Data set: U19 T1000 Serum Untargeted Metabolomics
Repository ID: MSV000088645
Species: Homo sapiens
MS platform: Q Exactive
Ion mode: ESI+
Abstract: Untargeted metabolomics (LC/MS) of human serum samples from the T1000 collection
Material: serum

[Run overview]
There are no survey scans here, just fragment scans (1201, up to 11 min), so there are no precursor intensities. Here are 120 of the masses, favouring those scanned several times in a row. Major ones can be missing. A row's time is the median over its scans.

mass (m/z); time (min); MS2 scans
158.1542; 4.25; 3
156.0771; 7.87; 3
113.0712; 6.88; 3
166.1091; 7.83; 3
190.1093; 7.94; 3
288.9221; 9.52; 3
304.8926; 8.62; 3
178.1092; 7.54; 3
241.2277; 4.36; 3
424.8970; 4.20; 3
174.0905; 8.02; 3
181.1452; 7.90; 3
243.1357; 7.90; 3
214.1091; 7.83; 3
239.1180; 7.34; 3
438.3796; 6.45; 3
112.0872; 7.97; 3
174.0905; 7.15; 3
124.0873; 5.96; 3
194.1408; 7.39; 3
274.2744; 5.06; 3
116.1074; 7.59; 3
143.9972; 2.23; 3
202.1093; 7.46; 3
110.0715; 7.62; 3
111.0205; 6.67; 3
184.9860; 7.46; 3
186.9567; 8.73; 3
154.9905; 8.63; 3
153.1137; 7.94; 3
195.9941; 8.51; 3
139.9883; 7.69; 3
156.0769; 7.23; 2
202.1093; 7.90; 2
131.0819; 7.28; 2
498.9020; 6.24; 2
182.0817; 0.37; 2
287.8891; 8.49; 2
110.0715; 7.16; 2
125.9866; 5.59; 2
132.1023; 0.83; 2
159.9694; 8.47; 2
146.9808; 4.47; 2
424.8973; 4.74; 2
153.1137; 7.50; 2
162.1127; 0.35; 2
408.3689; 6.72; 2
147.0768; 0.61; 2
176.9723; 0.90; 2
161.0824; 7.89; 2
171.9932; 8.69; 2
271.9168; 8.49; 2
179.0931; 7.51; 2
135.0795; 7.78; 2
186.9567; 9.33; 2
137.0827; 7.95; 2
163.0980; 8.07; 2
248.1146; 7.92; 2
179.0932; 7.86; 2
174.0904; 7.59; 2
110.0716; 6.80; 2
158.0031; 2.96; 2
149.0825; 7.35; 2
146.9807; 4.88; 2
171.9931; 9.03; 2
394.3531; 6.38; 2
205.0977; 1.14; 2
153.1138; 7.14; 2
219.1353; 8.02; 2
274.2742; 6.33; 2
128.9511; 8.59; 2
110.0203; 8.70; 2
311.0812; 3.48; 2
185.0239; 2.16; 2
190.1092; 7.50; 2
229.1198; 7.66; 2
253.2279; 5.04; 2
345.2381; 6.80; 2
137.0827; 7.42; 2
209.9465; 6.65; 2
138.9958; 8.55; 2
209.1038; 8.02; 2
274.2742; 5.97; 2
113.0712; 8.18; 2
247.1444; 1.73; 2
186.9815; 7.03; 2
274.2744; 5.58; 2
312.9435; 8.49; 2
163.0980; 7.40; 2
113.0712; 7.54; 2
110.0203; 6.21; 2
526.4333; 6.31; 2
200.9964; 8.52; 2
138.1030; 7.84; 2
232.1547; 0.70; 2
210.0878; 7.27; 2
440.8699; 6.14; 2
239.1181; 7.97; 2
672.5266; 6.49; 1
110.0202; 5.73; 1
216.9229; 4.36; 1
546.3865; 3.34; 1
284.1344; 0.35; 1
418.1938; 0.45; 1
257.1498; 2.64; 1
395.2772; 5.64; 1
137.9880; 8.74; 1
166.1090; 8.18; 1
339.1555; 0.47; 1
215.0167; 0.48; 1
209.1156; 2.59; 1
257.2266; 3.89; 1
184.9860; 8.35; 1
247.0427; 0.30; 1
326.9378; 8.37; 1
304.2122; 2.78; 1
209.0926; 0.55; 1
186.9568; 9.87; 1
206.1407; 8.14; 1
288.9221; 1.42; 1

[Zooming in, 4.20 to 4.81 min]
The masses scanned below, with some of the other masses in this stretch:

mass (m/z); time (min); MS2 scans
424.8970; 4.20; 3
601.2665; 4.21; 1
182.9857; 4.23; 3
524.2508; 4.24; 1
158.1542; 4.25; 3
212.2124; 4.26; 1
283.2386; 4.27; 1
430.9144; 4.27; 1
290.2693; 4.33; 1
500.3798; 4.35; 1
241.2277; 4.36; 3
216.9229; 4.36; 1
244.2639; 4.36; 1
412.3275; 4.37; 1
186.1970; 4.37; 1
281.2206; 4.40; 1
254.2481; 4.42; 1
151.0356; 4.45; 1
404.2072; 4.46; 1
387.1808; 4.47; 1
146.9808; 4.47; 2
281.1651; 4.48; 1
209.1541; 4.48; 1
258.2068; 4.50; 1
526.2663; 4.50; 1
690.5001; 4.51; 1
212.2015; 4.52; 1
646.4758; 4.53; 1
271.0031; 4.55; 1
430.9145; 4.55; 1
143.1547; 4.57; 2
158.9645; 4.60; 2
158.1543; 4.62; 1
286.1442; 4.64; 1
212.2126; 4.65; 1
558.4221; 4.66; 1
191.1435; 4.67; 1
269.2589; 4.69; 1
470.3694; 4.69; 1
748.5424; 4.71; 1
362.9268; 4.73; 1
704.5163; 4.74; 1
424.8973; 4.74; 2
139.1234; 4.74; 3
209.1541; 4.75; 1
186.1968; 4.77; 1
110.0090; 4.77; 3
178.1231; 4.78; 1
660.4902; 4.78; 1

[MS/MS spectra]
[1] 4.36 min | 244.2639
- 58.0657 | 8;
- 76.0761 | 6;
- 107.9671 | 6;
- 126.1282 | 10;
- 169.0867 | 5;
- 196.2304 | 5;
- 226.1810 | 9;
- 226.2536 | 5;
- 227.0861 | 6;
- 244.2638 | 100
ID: C15H34NO+; most likely C15H33NO as [M+H]+. No structure assigned.
Candidates for C15H33NO [M+H]+, with the chance of each: laurixamine, CCCCCCCCCCCCOCCCN, p=36%; 1-(dodecylamino)propan-2-ol, CCCCCCCCCCCCNCC(C)O, p=3%; something else, p=61%
Peaks: 58.0657 = C3H8N+; 76.0761 = C3H10NO+; 126.1282 = C8H16N+; 226.2536 = C15H32N+ (H2O lost); 244.2638 = C15H34NO+ (precursor)

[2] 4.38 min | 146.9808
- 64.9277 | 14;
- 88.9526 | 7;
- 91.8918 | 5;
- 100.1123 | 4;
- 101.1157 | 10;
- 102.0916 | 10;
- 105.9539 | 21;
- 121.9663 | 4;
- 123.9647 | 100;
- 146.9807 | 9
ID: Likely inorganic or metal-containing ion.

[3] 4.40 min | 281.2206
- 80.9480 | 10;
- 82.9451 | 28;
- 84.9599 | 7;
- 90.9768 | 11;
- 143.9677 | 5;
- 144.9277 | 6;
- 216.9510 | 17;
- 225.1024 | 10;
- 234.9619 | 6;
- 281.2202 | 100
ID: Composition C14H30N2NaO2+; not identified further. This ion alone may not settle the call.

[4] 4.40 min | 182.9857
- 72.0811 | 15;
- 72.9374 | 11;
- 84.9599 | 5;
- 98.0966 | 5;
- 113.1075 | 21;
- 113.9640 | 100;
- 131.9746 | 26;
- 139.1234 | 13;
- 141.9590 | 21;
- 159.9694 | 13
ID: Likely inorganic or metal-containing ion.

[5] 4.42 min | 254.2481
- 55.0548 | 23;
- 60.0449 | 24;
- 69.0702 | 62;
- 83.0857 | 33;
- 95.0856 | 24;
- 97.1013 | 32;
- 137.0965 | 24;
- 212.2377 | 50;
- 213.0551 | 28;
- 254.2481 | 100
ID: C16H32NO+; most likely C16H31NO as [M+H]+. No structure assigned.
Candidates for C16H31NO [M+H]+, with the chance of each: N-[(E)-tetradec-2-enyl]acetamide, CCCCCCCCCCCC=CCNC(C)=O, p=22%; something else, p=78%
Peaks: 55.0548 = C4H7+; 60.0449 = C2H6NO+; 69.0702 = C5H9+; 83.0857 = C6H11+; 95.0856 = C7H11+; 97.1013 = C7H13+; 137.0965 = C9H13O+; 212.2377 = C14H30N+ (C2H2O lost); 254.2481 = C16H32NO+ (precursor)

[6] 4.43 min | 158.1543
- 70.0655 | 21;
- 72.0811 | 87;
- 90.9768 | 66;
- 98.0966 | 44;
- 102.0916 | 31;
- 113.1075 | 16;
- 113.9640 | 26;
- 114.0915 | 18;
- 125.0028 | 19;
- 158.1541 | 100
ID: C9H20NO+; most likely C9H19NO as [M+H]+. No structure assigned.
Candidates for C9H19NO [M+H]+, with the chance of each: N-(2-methylpropyl)pentanamide, CCCCC(=O)NCC(C)C, p=11%; 3-methyl-N-(2-methylpropyl)butanamide, CC(C)CNC(=O)CC(C)C, p=8%; N,N-dibutylformamide, CCCCN(C=O)CCCC, p=4%; something else, p=77%
Peaks: 70.0655 = C4H8N+ (C5H12O lost); 72.0811 = C4H10N+ (C5H10O lost); 98.0966 = C6H12N+ (C3H8O lost); 102.0916 = C5H12NO+ (C4H8 lost); 114.0915 = C6H12NO+ (C3H8 lost); 158.1541 = C9H20NO+ (precursor)

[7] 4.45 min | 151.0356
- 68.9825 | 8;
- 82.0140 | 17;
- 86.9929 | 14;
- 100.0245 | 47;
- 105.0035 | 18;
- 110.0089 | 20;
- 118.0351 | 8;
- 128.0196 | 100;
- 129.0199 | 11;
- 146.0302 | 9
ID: Likely magnesium adduct ion: MgC5H7N2O2+.

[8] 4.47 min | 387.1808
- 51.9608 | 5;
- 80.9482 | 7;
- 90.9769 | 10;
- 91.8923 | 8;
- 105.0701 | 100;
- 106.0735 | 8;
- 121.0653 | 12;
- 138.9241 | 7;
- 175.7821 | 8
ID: [M+H]+ of C22H26O6; best candidate, uncertain: Cc1ccc(C2OC3COC(c4ccc(C)cc4)OC3C(C(O)CO)O2)cc1. This scan alone may not settle the call.
Candidates for C22H26O6 [M+H]+, with the chance of each: Cc1ccc(C2OC3COC(c4ccc(C)cc4)OC3C(C(O)CO)O2)cc1, p=65%; Cc1cccc(C2OC3COC(c4cccc(C)c4)OC3C(C(O)CO)O2)c1, p=3%; Cc1ccc(C2OC3COC(c4ccccc4C)OC3C(C(O)CO)O2)cc1, p=3%; something else, p=29%
Peaks: 105.0701 = C8H9+; 121.0653 = C8H9O+

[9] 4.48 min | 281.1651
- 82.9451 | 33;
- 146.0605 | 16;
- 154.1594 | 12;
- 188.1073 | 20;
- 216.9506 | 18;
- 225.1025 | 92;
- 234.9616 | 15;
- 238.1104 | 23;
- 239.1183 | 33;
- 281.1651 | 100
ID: Tentative composition C18H21N2O+.
Peaks: 146.0605 = C9H8NO+; 188.1073 = C12H14NO+ (C6H7N lost); 225.1025 = C14H13N2O+ (C4H8 lost); 238.1104 = C15H14N2O+•; 239.1183 = C15H15N2O+ (C3H6 lost); 281.1651 = C18H21N2O+ (precursor)

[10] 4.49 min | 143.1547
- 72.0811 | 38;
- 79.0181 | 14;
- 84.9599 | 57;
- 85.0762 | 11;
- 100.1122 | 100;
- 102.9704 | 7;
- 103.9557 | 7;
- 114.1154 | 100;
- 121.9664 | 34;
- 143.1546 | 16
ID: C8H19N2+; most likely C8H18N2 as [M+H]+. No structure assigned.
Peaks: 72.0811 = C4H10N+ (C4H9N lost); 85.0762 = C4H9N2+ (C4H10 lost); 100.1122 = C6H14N+ (C2H5N lost); 143.1546 = C8H19N2+ (precursor)

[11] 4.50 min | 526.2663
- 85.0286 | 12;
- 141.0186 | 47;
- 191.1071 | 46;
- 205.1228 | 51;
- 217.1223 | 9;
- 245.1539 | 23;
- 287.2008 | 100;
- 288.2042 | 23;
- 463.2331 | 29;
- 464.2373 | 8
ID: C26H40NO10+; most likely C26H36O10 as [M+NH4]+. No structure assigned.
Peaks: 85.0286 = C4H5O2+; 141.0186 = C6H5O4+; 191.1071 = C12H15O2+; 205.1228 = C13H17O2+; 217.1223 = C14H17O2+; 245.1539 = C16H21O2+; 287.2008 = C19H27O2+; 463.2331 = C25H35O8+ (CH5NO2 lost)

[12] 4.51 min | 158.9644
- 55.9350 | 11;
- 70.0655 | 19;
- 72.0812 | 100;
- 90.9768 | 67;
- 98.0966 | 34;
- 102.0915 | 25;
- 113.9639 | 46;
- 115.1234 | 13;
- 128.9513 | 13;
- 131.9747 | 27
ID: Likely salt cluster ion. This scan alone may not settle the call.

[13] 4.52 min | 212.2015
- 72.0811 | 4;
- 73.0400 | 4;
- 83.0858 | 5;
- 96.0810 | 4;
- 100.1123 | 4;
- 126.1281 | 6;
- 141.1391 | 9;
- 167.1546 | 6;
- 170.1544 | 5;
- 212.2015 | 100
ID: C13H26NO+; most likely C13H25NO as [M+H]+. No structure assigned.
Candidates for C13H25NO [M+H]+, with the chance of each: N-Ethyl-4-menthane-3-carboxamide, CCNC(=O)C1CC(C)CCC1C(C)C, p=34%; N-undec-10-enylacetamide, C=CCCCCCCCCCNC(C)=O, p=4%; something else, p=62%
Peaks: 72.0811 = C4H10N+; 83.0858 = C6H11+; 96.0810 = C6H10N+; 100.1123 = C6H14N+; 126.1281 = C8H16N+ (C5H10O lost); 170.1544 = C10H20NO+ (C3H6 lost); 212.2015 = C13H26NO+ (precursor)

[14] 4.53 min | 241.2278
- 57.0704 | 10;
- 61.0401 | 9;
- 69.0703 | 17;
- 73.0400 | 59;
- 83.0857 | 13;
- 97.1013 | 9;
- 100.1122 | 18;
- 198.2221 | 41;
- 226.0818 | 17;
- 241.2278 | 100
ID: C14H29N2O+; most likely C14H28N2O as [M+H]+. No structure assigned.
Candidates for C14H28N2O [M+H]+, with the chance of each: 5,5-dipentyl-1,3-diazinan-2-one, CCCCCC1(CCCCC)CNC(=O)NC1, p=8%; 4-undecylimidazolidin-2-one, CCCCCCCCCCCC1CNC(=O)N1, p=8%; something else, p=84%
Peaks: 57.0704 = C4H9+; 69.0703 = C5H9+; 73.0400 = C2H5N2O+; 83.0857 = C6H11+; 97.1013 = C7H13+; 100.1122 = C6H14N+; 198.2221 = C13H28N+ (HNCO lost); 241.2278 = C14H29N2O+ (precursor)

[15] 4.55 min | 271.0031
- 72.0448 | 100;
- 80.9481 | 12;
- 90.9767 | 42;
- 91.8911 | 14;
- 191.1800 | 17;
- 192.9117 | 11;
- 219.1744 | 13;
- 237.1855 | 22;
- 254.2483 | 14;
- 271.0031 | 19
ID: Tentative composition C10H11N2OS3+. This scan alone may not settle the call. Some main peaks are unassigned, so the spectrum may be mixed.

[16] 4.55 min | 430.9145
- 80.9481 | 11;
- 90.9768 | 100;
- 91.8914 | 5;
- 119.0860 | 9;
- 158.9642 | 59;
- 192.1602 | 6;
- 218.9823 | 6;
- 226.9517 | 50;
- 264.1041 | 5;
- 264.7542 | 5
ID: Likely salt cluster ion.

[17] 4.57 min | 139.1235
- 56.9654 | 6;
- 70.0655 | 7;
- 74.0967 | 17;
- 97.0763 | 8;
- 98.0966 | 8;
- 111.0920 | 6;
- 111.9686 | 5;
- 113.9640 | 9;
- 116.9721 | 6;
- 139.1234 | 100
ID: Tentative composition C8H15N2+. The call may need more than this one scan.
Peaks: 70.0655 = C4H8N+ (C4H7N lost); 74.0967 = C4H12N+ (C4H3N lost); 97.0763 = C5H9N2+ (C3H6 lost); 98.0966 = C6H12N+ (C2H3N lost); 111.0920 = C6H11N2+ (C2H4 lost); 139.1234 = C8H15N2+ (precursor)

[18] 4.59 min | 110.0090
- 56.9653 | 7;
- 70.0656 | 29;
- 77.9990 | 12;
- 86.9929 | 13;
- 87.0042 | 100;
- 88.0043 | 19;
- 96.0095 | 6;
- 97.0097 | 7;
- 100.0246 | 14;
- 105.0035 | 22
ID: Likely magnesium adduct ion: MgC3H4NO2+.

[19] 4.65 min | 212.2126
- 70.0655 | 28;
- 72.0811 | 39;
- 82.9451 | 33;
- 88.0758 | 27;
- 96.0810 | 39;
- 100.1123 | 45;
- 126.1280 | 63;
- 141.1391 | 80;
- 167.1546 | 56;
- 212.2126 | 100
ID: C12H26N3+; most likely C12H25N3 as [M+H]+. No structure assigned.
Peaks: 70.0655 = C4H8N+; 72.0811 = C4H10N+; 96.0810 = C6H10N+; 100.1123 = C6H14N+; 126.1280 = C8H16N+ (C4H10N2 lost); 141.1391 = C8H17N2+ (C4H9N lost); 167.1546 = C10H19N2+ (C2H7N lost); 212.2126 = C12H26N3+ (precursor)

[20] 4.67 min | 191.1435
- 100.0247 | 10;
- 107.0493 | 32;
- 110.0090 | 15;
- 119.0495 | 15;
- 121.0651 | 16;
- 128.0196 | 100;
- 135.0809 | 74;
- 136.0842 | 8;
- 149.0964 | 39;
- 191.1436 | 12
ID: Tentative composition C13H19O+. The call may need more than this one scan.
Peaks: 107.0493 = C7H7O+ (C6H12 lost); 119.0495 = C8H7O+ (C5H12 lost); 121.0651 = C8H9O+ (C5H10 lost); 135.0809 = C9H11O+ (C4H8 lost); 149.0964 = C10H13O+ (C3H6 lost); 191.1436 = C13H19O+ (precursor)

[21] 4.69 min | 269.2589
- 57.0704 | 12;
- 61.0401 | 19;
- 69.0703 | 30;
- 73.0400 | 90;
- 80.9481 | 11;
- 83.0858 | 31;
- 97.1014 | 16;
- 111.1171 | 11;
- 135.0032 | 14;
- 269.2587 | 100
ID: C16H33N2O+; most likely C16H32N2O as [M+H]+. No structure assigned.
Peaks: 57.0704 = C4H9+; 69.0703 = C5H9+; 73.0400 = C2H5N2O+; 83.0858 = C6H11+; 97.1014 = C7H13+; 111.1171 = C8H15+; 269.2587 = C16H33N2O+ (precursor)

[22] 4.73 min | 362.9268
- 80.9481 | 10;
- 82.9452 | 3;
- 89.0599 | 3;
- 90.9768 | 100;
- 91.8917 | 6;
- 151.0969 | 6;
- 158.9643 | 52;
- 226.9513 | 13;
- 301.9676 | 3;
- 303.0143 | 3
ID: Likely salt cluster ion.

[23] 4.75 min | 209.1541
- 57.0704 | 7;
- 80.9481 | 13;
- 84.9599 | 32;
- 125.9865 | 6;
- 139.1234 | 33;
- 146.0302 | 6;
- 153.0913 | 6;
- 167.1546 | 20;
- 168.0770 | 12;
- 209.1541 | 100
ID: Tentative composition C13H21O2+. The call may need more than this one scan. Some main peaks are unassigned, so the spectrum may be mixed.

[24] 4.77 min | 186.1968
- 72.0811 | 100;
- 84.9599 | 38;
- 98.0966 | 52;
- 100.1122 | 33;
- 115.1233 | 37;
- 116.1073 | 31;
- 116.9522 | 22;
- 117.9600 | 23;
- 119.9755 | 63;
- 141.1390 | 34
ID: C10H24N3+; most likely C10H23N3 as [M+H]+. No structure assigned.
Peaks: 72.0811 = C4H10N+; 98.0966 = C6H12N+ (C4H12N2 lost); 100.1122 = C6H14N+ (C4H10N2 lost); 115.1233 = C6H15N2+ (C4H9N lost); 141.1390 = C8H17N2+ (C2H7N lost)

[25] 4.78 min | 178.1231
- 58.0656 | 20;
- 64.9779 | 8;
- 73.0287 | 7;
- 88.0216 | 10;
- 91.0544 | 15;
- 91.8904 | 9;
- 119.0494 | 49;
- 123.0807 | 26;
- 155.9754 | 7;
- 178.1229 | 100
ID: C11H16NO+; most likely C11H15NO as [M+H]+. No structure assigned. This scan alone may not settle the call.
Peaks: 58.0656 = C3H8N+; 91.0544 = C7H7+ (C4H9NO lost); 119.0494 = C8H7O+ (C3H9N lost); 123.0807 = C8H11O+ (C3H5N lost); 178.1229 = C11H16NO+ (precursor)

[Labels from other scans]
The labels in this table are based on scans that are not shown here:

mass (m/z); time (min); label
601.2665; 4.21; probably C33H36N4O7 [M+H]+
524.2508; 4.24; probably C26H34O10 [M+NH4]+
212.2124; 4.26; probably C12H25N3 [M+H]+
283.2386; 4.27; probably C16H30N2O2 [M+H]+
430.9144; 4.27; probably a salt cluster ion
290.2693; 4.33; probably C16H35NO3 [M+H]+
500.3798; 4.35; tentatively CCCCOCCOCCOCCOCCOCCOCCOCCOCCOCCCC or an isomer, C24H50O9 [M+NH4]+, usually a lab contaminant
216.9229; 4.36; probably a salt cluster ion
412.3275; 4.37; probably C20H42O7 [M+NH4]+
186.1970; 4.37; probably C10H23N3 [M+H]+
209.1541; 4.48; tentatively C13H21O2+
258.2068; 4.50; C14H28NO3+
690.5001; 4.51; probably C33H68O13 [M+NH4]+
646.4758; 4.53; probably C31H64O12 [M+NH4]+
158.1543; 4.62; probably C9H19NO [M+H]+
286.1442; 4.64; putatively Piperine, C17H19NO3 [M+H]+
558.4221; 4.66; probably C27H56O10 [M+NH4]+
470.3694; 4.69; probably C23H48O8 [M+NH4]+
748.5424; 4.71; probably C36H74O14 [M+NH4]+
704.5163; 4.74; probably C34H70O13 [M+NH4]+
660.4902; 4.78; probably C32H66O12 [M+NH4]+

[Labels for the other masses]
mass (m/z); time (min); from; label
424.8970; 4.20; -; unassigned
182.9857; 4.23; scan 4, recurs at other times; probably an inorganic or metal-containing ion (perhaps background, or a peak's tail)
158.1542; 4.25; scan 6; probably C9H19NO [M+H]+
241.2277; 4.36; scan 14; probably C14H28N2O [M+H]+
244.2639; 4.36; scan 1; probably C15H33NO [M+H]+
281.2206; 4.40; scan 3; probably C14H30N2NaO2+
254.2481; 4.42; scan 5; probably C16H31NO [M+H]+
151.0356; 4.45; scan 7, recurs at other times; probably a magnesium adduct ion (perhaps background, or a peak's tail)
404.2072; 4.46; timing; probably [M+NH4]+ of the molecule that gives 387.1808 (C22H26O6)
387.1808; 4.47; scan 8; tentatively Cc1ccc(C2OC3COC(c4ccc(C)cc4)OC3C(C(O)CO)O2)cc1, C22H26O6 [M+H]+
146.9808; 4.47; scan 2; probably an inorganic or metal-containing ion
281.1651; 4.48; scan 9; tentatively C18H21N2O+
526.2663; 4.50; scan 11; probably C26H36O10 [M+NH4]+
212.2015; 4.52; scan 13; probably C13H25NO [M+H]+
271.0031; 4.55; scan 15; tentatively C10H11N2OS3+ (the spectrum may be mixed)
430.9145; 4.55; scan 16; probably a salt cluster ion
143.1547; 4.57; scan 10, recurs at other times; probably C8H18N2 [M+H]+ (perhaps background, or a peak's tail)
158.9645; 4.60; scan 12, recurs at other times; probably a salt cluster ion (perhaps background, or a peak's tail)
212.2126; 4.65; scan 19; probably C12H25N3 [M+H]+
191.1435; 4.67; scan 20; tentatively C13H19O+
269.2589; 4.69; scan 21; probably C16H32N2O [M+H]+
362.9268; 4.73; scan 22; probably a salt cluster ion
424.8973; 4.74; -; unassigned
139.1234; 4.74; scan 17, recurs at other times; tentatively C8H15N2+ (perhaps background, or a peak's tail)
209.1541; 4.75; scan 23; tentatively C13H21O2+ (the spectrum may be mixed)
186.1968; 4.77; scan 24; probably C10H23N3 [M+H]+
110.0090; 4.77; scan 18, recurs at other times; probably a magnesium adduct ion (perhaps background, or a peak's tail)
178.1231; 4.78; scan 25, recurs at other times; probably C11H15NO [M+H]+ (perhaps background, or a peak's tail)

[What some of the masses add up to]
- At 4.47 min, 2 masses probably come from one molecule, tentatively Cc1ccc(C2OC3COC(c4ccc(C)cc4)OC3C(C(O)CO)O2)cc1 (C22H26O6): 387.1808 [M+H]+ and 404.2072 [M+NH4]+.